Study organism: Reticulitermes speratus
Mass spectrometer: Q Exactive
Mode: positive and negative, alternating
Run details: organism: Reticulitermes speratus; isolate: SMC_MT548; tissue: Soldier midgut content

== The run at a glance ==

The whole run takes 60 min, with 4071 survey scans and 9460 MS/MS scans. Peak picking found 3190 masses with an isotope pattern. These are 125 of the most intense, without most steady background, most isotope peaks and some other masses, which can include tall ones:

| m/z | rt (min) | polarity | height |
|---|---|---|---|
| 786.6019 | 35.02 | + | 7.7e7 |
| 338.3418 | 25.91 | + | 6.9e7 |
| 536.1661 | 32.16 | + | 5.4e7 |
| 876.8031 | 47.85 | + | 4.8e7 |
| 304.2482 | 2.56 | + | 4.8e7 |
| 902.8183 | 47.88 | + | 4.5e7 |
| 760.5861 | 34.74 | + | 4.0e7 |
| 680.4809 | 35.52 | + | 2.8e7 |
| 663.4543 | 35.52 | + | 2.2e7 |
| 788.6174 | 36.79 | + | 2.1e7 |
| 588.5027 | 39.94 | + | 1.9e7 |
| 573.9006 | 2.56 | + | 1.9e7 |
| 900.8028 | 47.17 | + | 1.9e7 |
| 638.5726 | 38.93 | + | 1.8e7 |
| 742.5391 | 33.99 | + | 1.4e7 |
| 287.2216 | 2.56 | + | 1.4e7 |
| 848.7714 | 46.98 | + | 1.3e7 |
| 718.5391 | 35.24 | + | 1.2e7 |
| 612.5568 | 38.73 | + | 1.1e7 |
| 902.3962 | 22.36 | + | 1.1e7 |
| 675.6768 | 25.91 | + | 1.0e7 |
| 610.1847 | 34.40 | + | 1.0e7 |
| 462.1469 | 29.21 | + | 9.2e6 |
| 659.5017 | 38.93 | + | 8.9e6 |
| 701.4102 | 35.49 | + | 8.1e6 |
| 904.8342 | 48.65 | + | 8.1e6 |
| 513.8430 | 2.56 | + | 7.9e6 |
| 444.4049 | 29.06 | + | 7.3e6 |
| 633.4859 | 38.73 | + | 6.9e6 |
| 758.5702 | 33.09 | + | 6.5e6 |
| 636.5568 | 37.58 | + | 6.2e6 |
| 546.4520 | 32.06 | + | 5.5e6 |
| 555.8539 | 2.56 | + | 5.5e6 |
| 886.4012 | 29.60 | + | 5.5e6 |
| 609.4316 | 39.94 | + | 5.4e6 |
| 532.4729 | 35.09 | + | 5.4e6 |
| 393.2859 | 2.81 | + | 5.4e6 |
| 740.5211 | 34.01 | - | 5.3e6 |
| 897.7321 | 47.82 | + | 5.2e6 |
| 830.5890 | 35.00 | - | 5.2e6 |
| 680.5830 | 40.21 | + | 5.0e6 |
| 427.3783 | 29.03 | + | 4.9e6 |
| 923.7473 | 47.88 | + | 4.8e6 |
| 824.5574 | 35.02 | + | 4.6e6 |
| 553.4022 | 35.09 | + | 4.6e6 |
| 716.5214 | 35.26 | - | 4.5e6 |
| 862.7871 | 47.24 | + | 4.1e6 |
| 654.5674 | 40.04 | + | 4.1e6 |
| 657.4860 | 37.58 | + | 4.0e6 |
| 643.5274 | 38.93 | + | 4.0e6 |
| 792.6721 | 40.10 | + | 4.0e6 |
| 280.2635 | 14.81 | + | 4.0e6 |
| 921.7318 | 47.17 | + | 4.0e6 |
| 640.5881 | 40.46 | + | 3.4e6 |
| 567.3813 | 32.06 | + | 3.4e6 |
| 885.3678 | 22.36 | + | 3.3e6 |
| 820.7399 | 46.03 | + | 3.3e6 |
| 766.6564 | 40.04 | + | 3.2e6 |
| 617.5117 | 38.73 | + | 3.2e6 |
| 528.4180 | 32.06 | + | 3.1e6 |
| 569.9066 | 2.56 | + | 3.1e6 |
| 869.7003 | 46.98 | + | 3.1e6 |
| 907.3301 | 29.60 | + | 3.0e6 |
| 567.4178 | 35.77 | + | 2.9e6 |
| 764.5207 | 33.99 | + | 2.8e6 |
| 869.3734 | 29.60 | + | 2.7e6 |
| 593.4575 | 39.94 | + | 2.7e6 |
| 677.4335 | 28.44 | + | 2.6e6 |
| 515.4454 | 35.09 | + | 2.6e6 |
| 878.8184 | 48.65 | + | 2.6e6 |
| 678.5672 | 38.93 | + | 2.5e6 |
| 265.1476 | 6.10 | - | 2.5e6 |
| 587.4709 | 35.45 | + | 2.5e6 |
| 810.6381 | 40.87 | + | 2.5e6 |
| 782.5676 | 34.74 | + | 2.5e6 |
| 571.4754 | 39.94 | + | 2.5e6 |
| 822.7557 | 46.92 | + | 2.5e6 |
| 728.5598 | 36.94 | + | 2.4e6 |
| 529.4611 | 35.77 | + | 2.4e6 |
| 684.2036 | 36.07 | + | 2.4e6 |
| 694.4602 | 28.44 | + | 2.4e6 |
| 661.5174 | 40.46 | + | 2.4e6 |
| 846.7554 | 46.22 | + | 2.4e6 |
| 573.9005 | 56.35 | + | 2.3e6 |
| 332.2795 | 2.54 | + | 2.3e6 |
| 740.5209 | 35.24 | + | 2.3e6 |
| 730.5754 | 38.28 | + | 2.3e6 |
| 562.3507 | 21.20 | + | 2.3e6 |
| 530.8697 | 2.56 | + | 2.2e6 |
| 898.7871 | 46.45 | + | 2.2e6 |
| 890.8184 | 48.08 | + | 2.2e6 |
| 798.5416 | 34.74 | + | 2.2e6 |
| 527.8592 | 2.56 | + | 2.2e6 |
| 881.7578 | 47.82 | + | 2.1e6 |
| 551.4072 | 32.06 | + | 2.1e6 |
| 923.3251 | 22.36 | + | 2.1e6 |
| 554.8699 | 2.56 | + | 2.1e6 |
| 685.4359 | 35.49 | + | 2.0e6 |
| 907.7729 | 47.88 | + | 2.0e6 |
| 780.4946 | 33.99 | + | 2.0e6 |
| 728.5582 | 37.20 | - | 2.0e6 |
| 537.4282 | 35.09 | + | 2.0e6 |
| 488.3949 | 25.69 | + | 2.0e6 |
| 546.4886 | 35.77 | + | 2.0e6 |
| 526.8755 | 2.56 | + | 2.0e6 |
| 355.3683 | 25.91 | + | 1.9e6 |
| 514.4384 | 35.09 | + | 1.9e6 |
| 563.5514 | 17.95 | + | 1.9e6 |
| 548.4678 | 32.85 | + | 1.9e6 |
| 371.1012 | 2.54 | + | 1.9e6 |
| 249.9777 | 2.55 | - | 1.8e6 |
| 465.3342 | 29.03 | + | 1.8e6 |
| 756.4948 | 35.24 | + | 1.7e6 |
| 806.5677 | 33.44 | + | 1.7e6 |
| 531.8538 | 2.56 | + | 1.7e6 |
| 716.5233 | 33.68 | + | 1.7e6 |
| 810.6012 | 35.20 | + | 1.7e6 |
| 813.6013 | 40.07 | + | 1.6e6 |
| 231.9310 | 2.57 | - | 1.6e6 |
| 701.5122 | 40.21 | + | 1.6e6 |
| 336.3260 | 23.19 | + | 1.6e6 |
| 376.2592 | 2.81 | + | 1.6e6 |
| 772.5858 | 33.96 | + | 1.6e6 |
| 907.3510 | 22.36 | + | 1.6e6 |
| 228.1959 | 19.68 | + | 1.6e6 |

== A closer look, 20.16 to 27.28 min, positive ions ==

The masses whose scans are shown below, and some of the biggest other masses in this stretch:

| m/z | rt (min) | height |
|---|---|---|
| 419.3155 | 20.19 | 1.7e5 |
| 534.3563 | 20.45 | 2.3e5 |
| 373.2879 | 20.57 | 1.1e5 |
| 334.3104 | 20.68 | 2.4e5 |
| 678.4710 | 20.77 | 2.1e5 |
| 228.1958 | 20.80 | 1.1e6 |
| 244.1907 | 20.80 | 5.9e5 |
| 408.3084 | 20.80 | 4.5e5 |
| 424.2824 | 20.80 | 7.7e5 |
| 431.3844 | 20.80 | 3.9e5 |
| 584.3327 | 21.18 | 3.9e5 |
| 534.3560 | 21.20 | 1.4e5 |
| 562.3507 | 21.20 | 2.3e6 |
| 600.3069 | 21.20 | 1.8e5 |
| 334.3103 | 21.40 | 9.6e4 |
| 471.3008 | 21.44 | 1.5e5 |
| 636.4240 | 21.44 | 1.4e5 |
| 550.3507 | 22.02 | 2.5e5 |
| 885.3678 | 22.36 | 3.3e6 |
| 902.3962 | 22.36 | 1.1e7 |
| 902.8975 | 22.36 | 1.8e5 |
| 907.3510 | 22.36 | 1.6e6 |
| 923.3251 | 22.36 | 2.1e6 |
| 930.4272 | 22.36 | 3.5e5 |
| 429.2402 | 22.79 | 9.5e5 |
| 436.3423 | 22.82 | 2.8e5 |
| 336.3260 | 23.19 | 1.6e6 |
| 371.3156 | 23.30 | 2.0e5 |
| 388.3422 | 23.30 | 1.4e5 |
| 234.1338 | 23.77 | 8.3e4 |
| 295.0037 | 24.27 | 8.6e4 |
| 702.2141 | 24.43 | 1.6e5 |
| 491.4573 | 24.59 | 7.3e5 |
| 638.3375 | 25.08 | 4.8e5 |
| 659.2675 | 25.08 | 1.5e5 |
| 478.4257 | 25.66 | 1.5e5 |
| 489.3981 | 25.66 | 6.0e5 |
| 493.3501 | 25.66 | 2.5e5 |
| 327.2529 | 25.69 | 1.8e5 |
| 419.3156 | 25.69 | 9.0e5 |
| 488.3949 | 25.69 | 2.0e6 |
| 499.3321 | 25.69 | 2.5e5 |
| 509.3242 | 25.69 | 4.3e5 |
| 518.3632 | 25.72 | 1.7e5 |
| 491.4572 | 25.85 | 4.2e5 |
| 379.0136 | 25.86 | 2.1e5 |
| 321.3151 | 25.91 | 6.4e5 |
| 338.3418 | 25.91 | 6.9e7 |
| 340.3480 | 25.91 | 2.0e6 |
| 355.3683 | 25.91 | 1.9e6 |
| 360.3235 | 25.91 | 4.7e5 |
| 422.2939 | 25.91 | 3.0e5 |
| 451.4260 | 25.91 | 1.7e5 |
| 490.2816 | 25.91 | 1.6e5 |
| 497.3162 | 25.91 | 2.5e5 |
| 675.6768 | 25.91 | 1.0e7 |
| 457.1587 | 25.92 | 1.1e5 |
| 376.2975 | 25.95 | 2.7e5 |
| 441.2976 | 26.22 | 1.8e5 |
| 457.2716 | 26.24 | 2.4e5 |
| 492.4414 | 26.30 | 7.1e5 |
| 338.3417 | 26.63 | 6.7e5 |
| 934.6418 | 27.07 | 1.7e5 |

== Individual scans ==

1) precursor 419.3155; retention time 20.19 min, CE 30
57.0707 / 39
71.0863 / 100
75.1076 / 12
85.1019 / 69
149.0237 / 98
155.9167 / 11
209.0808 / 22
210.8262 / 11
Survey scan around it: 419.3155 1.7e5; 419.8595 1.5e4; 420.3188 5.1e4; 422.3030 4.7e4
Likely formula C26H42O4 ([M+H]+, ion C26H43O4+). Likely class: Benzene and substituted derivatives.
Assigned peaks:
- 57.0707 C4H9+
- 71.0863 C5H11+
- 85.1019 C6H13+
- 149.0237 C8H5O3+
- 209.0808 C11H13O4+

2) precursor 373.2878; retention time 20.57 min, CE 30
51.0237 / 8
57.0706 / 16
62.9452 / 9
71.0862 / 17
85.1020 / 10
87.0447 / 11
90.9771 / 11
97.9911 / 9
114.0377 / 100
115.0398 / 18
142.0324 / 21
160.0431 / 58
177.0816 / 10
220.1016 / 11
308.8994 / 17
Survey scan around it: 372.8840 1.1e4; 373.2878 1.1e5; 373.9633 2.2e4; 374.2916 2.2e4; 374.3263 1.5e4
Unassigned.

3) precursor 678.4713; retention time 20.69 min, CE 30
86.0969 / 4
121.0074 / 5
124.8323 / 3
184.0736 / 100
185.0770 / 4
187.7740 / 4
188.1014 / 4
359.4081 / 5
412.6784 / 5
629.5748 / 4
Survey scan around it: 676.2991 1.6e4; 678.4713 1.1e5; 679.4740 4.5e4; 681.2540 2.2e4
Best ion formula, uncertain: C35H69NO9P+. Likely class: Glycerophospholipids.
Assigned peaks:
- 86.0969 C5H12N+
- 184.0736 C5H15NO4P+

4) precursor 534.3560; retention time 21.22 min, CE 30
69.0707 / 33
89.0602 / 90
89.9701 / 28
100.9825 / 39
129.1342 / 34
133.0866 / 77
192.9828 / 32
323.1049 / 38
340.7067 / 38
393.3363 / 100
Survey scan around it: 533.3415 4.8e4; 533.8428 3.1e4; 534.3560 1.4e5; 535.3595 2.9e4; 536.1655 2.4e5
[M+H]+ of LPE 22:2, C27H52NO7P (rule-based lipid annotation).
Assigned peaks:
- 69.0707 C5H9+
- 393.3363 C25H45O3+

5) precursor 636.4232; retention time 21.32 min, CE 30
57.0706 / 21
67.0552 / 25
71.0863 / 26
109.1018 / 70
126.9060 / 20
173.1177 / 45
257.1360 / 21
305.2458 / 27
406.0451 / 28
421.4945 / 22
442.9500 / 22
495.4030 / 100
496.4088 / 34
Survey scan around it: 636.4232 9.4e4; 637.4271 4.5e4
The ion is C32H63NO9P+. This scan alone may not settle the call.

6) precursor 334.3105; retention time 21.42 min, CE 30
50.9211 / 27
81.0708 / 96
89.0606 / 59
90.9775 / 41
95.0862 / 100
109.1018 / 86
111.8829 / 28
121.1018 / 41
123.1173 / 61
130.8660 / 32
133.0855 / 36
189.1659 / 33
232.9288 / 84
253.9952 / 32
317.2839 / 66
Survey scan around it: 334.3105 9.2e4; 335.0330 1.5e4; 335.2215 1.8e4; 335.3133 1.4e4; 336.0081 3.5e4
Best ion formula, uncertain: C22H40NO+. This spectrum alone may not be enough to confirm it.
Assigned peaks:
- 81.0708 C6H9+
- 95.0862 C7H11+
- 109.1018 C8H13+
- 121.1018 C9H13+
- 123.1173 C9H15+
- 317.2839 C22H37O+ loss of NH3

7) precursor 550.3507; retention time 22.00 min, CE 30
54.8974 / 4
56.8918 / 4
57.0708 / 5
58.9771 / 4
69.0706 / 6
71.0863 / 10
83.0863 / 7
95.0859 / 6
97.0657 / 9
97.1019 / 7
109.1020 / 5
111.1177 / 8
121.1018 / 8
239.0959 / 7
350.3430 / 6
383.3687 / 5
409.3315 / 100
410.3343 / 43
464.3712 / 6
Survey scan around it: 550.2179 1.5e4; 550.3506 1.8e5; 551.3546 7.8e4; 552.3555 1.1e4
The ion is C27H53NO8P+. Likely class: Glycerophospholipids.
Assigned peaks:
- 57.0708 C4H9+
- 69.0706 C5H9+
- 71.0863 C5H11+
- 83.0863 C6H11+
- 95.0859 C7H11+
- 97.0657 C6H9O+
- 97.1019 C7H13+
- 109.1020 C8H13+
- 111.1177 C8H15+
- 121.1018 C9H13+
- 350.3430 C23H44NO+
- 409.3315 C25H45O4+

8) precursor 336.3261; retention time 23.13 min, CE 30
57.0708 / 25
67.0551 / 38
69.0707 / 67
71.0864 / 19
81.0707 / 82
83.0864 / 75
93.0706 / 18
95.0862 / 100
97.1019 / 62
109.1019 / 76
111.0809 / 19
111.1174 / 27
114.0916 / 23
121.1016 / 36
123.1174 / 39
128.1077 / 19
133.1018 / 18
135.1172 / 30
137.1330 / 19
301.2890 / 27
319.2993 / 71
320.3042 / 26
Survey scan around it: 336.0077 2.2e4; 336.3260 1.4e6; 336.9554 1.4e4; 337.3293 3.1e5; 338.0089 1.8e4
Likely formula C22H41NO ([M+H]+, ion C22H42NO+).
Assigned peaks:
- 57.0708 C4H9+
- 67.0551 C5H7+
- 69.0707 C5H9+
- 71.0864 C5H11+
- 81.0707 C6H9+
- 83.0864 C6H11+
- 93.0706 C7H9+
- 95.0862 C7H11+
- 97.1019 C7H13+
- 109.1019 C8H13+
- 111.0809 C7H11O+
- 111.1174 C8H15+
- 114.0916 C6H12NO+
- 121.1016 C9H13+
- 123.1174 C9H15+
- 128.1077 C7H14NO+
- 133.1018 C10H13+
- 135.1172 C10H15+
- 137.1330 C10H17+
- 301.2890 C22H37+ loss of H2O + NH3

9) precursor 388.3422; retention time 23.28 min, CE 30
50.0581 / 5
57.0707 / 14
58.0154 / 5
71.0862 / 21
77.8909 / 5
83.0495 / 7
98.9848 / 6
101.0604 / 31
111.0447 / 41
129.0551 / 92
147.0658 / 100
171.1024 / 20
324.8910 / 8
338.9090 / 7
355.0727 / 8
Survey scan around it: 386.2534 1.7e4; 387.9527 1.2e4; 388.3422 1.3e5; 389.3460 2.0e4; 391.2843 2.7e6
The ion is C22H46NO4+. Likely class: Fatty Acyls.
Assigned peaks:
- 57.0707 C4H9+
- 71.0862 C5H11+
- 83.0495 C5H7O+
- 101.0604 C5H9O2+
- 111.0447 C6H7O2+
- 129.0551 C6H9O3+
- 147.0658 C6H11O4+
- 171.1024 C9H15O3+

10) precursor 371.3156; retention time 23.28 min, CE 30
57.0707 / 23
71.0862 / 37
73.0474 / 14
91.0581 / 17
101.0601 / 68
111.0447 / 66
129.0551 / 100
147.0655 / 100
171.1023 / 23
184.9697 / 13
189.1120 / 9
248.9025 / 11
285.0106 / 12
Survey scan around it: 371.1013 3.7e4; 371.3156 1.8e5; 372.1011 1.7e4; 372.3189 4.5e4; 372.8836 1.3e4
Tentative: Di(2-ethylhexyl) adipate (C22H42O4, [M+H]+), CCCCC(CC)COC(=O)CCCCC(=O)OCC(CC)CCCC, or a close isomer.
Assigned peaks:
- 57.0707 C4H9+
- 71.0862 C5H11+
- 101.0601 C5H9O2+
- 111.0447 C6H7O2+
- 129.0551 C6H9O3+
- 147.0655 C6H11O4+

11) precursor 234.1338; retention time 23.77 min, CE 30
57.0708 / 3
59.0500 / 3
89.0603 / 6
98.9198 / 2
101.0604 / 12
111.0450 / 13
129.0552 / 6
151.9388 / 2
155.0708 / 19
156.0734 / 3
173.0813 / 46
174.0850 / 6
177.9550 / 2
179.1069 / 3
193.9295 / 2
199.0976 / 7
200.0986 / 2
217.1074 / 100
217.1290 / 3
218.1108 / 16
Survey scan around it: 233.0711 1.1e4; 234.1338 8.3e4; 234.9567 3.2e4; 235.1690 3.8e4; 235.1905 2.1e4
Likely Lactone G (AA-DEG), O=C1CCCCC(=O)OCCOCCO1 or a close isomer (C10H16O5, [M+NH4]+).
Structure candidates for C10H16O5 [M+NH4]+, most likely first:
- Lactone G (AA-DEG), O=C1CCCCC(=O)OCCOCCO1, p=42%
- other, p=58%
Assigned peaks:
- 89.0603 C4H9O2+
- 101.0604 C5H9O2+
- 111.0450 C6H7O2+
- 129.0552 C6H9O3+
- 155.0708 C8H11O3+
- 173.0813 C8H13O4+ loss of C2H7NO
- 199.0976 C10H15O4+ loss of H2O + NH3
- 217.1074 C10H17O5+ loss of NH3

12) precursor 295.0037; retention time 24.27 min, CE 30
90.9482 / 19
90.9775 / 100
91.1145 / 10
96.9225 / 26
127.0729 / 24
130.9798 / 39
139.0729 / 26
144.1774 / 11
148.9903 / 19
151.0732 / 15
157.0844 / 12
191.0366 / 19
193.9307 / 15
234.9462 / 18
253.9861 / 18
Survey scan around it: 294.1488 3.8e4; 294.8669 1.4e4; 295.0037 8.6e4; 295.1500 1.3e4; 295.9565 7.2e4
Likely inorganic or metal-containing ion.

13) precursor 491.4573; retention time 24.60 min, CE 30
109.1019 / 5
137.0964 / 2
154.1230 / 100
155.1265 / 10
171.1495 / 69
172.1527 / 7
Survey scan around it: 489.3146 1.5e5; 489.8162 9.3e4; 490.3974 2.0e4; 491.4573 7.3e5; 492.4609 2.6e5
The ion is C31H59N2O2+.
Assigned peaks:
- 109.1019 C8H13+
- 154.1230 C9H16NO+
- 171.1495 C9H19N2O+

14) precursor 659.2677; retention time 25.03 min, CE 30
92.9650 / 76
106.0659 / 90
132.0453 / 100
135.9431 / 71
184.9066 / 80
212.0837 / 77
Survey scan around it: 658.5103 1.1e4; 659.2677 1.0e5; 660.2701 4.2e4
Best ion formula, uncertain: C33H50KO7P2+. Another ion of the same compound would help confirm this.

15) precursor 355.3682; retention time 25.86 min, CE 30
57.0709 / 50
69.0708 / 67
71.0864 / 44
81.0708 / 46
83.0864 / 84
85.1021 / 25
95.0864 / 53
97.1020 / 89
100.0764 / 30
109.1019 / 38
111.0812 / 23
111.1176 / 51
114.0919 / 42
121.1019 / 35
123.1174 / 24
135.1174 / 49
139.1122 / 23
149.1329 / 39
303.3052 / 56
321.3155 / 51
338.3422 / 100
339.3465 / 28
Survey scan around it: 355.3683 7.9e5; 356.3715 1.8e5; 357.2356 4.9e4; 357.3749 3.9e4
Tentatively the lipid FA 22:1 amide (C22H43NO, [M+NH4]+).
Assigned peaks:
- 57.0709 C4H9+
- 69.0708 C5H9+
- 71.0864 C5H11+
- 81.0708 C6H9+
- 83.0864 C6H11+
- 85.1021 C6H13+
- 95.0864 C7H11+
- 97.1020 C7H13+
- 100.0764 C5H10NO+
- 109.1019 C8H13+
- 111.0812 C7H11O+
- 111.1176 C8H15+
- 114.0919 C6H12NO+
- 121.1019 C9H13+
- 123.1174 C9H15+
- 135.1174 C10H15+
- 139.1122 C9H15O+
- 149.1329 C11H17+
- 338.3422 C22H44NO+ loss of NH3

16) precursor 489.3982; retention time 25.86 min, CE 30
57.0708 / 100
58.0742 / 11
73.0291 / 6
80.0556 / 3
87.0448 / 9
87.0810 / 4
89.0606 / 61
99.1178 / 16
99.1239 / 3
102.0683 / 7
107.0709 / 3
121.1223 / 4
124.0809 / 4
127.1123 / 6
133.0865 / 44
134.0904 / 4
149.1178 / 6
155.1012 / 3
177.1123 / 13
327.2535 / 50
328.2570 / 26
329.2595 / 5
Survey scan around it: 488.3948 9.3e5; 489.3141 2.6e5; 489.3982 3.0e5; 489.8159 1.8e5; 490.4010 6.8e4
Unknown. The spectrum may be mixed.

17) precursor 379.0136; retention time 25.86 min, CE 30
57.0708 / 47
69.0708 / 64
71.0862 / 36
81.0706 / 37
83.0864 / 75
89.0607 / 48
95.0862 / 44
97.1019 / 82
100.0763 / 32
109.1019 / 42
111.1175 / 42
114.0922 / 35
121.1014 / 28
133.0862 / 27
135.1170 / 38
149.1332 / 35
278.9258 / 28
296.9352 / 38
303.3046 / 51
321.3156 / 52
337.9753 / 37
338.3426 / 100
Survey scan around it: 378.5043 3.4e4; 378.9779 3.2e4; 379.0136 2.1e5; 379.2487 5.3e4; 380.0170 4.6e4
Likely inorganic or metal-containing ion. This scan alone may not settle the call.

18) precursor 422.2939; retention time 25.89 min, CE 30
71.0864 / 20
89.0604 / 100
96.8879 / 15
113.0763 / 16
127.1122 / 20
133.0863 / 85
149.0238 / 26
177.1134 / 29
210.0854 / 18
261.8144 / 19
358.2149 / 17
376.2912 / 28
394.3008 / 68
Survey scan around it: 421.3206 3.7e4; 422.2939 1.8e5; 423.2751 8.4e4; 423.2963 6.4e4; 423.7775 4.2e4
Neutral losses: CO to 394.3008. Ranked ion formulas (unconfirmed): C21H44NO5S+ 0.28.

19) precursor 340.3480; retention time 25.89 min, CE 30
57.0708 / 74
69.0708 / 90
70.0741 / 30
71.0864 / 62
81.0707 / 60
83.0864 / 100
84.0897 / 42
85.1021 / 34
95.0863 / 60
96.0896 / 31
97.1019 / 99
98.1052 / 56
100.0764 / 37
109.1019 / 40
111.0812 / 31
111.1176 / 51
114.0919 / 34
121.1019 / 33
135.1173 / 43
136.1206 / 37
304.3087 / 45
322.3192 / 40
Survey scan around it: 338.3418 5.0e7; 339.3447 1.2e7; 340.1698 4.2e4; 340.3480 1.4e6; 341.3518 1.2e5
Not annotated.

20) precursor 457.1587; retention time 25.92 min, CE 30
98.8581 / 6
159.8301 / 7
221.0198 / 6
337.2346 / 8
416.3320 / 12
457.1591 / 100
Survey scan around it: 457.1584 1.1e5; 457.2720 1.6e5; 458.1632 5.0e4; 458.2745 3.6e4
Best ion formula, uncertain: C21H26N2NaO8+. Another ion of the same compound would help confirm this. The spectrum may be mixed.

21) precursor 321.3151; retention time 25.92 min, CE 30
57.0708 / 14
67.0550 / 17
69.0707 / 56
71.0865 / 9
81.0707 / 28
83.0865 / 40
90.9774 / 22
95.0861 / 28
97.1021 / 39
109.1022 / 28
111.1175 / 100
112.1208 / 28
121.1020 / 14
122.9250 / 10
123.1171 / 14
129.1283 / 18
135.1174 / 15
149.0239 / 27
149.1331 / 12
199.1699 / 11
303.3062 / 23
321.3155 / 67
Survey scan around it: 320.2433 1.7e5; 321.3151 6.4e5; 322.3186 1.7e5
Elutes with scan 15, and the two masses fit one molecule, C22H43NO, as [M+NH4]+ there and [M+H-NH3]+ here. That would make the ion C22H41O+.
Assigned peaks:
- 57.0708 C4H9+
- 67.0550 C5H7+
- 69.0707 C5H9+
- 71.0865 C5H11+
- 81.0707 C6H9+
- 83.0865 C6H11+
- 95.0861 C7H11+
- 97.1021 C7H13+
- 109.1022 C8H13+
- 111.1175 C8H15+
- 121.1020 C9H13+
- 123.1171 C9H15+
- 129.1283 C8H17O+
- 135.1174 C10H15+
- 149.1331 C11H17+
- 303.3062 C22H39+ loss of H2O
- 321.3155 C22H41O+ precursor

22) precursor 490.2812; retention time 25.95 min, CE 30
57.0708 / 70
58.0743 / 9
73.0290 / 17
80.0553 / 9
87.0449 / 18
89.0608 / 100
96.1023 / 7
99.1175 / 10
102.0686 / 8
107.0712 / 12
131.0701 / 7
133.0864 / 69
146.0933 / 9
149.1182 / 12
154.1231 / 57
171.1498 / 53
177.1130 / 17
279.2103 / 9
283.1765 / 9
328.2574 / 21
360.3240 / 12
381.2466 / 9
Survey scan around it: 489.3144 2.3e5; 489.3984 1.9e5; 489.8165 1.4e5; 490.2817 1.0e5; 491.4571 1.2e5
Not annotated. The spectrum may be mixed.

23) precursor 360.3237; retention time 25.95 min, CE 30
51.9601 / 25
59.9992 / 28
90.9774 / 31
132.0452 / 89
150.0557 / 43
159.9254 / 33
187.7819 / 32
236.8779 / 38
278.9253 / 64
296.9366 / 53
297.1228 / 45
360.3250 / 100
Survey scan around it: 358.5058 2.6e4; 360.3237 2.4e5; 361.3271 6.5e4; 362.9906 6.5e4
Elutes with scan 15, and together they fit one molecule, C22H43NO, as [M+NH4]+ there and [M+Na]+ here. That would make the ion C22H43NNaO+.

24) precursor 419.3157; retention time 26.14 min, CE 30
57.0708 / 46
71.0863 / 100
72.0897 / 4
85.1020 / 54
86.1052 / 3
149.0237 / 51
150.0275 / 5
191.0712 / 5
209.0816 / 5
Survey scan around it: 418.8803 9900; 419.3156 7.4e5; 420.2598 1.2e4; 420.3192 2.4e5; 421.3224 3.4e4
Likely formula C26H42O4 ([M+H]+, ion C26H43O4+).
Assigned peaks:
- 57.0708 C4H9+
- 71.0863 C5H11+
- 85.1020 C6H13+
- 149.0237 C8H5O3+
- 191.0712 C11H11O3+
- 209.0816 C11H13O4+

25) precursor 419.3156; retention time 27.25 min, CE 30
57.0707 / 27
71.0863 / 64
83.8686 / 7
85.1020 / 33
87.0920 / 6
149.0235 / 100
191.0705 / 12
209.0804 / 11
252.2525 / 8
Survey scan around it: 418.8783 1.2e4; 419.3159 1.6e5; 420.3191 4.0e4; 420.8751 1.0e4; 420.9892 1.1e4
Likely formula C26H42O4 ([M+H]+, ion C26H43O4+). Likely class: Benzene and substituted derivatives.
Assigned peaks:
- 57.0707 C4H9+
- 71.0863 C5H11+
- 85.1020 C6H13+
- 149.0235 C8H5O3+
- 191.0705 C11H11O3+

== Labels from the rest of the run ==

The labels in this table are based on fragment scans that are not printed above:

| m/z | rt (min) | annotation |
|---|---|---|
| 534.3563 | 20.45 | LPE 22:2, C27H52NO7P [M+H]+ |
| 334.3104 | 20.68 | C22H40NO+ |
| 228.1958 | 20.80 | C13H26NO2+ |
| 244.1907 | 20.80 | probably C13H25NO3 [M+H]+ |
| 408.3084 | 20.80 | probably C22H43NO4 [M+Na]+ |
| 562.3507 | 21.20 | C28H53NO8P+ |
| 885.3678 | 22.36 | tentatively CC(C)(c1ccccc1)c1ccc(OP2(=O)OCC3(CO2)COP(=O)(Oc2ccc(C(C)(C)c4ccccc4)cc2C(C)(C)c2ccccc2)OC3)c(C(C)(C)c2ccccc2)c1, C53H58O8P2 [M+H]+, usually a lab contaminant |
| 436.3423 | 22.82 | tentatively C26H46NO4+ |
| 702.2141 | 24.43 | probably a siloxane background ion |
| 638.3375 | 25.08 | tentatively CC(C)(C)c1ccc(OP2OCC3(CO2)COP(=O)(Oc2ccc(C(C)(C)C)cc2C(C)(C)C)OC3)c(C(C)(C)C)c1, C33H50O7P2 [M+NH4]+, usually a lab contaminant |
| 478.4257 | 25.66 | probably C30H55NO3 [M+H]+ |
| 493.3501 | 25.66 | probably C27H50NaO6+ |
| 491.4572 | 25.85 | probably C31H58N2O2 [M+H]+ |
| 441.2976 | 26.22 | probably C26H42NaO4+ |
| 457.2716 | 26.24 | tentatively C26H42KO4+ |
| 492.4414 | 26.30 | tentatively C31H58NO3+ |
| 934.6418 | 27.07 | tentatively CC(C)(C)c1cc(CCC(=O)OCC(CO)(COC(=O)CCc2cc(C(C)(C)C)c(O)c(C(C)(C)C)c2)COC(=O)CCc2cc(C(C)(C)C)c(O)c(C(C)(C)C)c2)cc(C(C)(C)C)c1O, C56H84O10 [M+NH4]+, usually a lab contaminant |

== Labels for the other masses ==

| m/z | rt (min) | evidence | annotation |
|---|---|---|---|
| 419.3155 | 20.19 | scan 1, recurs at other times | probably C26H42O4 [M+H]+ (perhaps background, or a peak's tail) |
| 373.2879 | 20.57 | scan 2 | unlabelled |
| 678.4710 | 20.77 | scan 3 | tentatively C35H69NO9P+ |
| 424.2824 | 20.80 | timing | probably [M+K]+ of the molecule that gives 408.3084 (C22H43NO4) |
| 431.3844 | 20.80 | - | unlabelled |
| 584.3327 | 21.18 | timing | probably [M+Na]+ of the molecule that gives 562.3507 (C28H52NO8P) |
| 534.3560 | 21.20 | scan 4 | LPE 22:2, C27H52NO7P [M+H]+ |
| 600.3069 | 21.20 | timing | probably [M+K]+ of the molecule that gives 562.3507 (C28H52NO8P) |
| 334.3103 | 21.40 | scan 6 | tentatively C22H40NO+ |
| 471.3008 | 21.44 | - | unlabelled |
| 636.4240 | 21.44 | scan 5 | probably C32H63NO9P+ |
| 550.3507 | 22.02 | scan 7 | C27H53NO8P+ |
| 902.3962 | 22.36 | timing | probably [M+NH4]+ of the molecule that gives 885.3678 (C53H58O8P2), usually a lab contaminant |
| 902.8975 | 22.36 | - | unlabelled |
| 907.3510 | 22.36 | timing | probably [M+Na]+ of the molecule that gives 885.3678 (C53H58O8P2), usually a lab contaminant |
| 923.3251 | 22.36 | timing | probably [M+K]+ of the molecule that gives 885.3678 (C53H58O8P2), usually a lab contaminant |
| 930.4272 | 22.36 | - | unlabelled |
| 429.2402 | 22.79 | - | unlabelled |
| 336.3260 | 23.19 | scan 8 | probably C22H41NO [M+H]+ |
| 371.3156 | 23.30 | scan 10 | tentatively Di(2-ethylhexyl) adipate or an isomer, C22H42O4 [M+H]+, usually a lab contaminant |
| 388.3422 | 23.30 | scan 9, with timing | probably [M+NH4]+ of the molecule that gives 371.3156 (tentatively Di(2-ethylhexyl) adipate or an isomer), usually a lab contaminant |
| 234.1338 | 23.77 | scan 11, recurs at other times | likely Lactone G (AA-DEG) or an isomer, C10H16O5 [M+NH4]+, usually a lab contaminant (perhaps background, or a peak's tail) |
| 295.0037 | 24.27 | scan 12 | probably an inorganic or metal-containing ion |
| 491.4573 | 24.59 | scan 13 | C31H59N2O2+ |
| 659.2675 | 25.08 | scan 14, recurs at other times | tentatively C33H50KO7P2+ (perhaps background, or a peak's tail) |
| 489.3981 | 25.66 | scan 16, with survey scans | probably an isotope peak of 488.3949 |
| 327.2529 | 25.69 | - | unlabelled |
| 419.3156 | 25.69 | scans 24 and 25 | probably C26H42O4 [M+H]+ |
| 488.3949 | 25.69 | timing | probably [M+NH4]+ of the molecule that gives 493.3501 (C27H50O6) |
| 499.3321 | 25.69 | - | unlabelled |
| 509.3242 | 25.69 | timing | probably [M+K]+ of the molecule that gives 493.3501 (C27H50O6) |
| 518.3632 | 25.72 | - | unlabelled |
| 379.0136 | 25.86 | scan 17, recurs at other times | probably an inorganic or metal-containing ion (perhaps background, or a peak's tail) |
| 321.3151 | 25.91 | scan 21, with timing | probably [M+H-NH3]+ of the molecule that gives 355.3683 (tentatively FA 22:1 amide), usually a lab contaminant |
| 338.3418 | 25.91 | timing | probably [M+H]+ of the molecule that gives 355.3683 (tentatively FA 22:1 amide), usually a lab contaminant |
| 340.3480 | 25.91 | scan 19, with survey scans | probably an isotope peak of 338.3418 |
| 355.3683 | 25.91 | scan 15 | tentatively FA 22:1 amide, C22H43NO [M+NH4]+, usually a lab contaminant |
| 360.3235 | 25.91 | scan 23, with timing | probably [M+Na]+ of the molecule that gives 355.3683 (tentatively FA 22:1 amide), usually a lab contaminant |
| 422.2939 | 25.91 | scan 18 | unlabelled |
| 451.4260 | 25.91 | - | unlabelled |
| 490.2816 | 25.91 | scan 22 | unlabelled |
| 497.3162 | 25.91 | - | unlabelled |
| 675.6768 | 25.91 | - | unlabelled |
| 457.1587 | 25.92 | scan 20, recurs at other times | tentatively C21H26N2NaO8+ (the spectrum may be mixed) (perhaps background, or a peak's tail) |
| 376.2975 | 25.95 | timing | probably [M+K]+ of the molecule that gives 355.3683 (tentatively FA 22:1 amide), usually a lab contaminant |
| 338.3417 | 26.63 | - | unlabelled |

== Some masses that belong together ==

- At 20.80 min, 2 masses probably come from one molecule, C22H43NO4: 408.3084 [M+Na]+ and 424.2824 [M+K]+.
- At 21.20 min, 3 masses probably come from one molecule, C28H52NO8P: 562.3507 [M+H]+, 584.3327 [M+Na]+ and 600.3069 [M+K]+.
- At 22.36 min, 4 masses probably come from one molecule, tentatively CC(C)(c1ccccc1)c1ccc(OP2(=O)OCC3(CO2)COP(=O)(Oc2ccc(C(C)(C)c4ccccc4)cc2C(C)(C)c2ccccc2)OC3)c(C(C)(C)c2ccccc2)c1 (C53H58O8P2), usually a lab contaminant: 885.3678 [M+H]+, 907.3510 [M+Na]+, 902.3962 [M+NH4]+ and 923.3251 [M+K]+.
- At 23.30 min, 2 masses probably come from one molecule, tentatively Di(2-ethylhexyl) adipate or an isomer (C22H42O4), usually a lab contaminant: 371.3156 [M+H]+ and 388.3422 [M+NH4]+.
- At 25.66 min, 3 masses probably come from one molecule, C27H50O6: 493.3501 [M+Na]+, 488.3949 [M+NH4]+ and 509.3242 [M+K]+.
- At 25.91 min, 5 masses probably come from one molecule, tentatively FA 22:1 amide (C22H43NO), usually a lab contaminant: 355.3683 [M+NH4]+, 338.3418 [M+H]+, 360.3235 [M+Na]+, 376.2975 [M+K]+ and 321.3151 [M+H-NH3]+.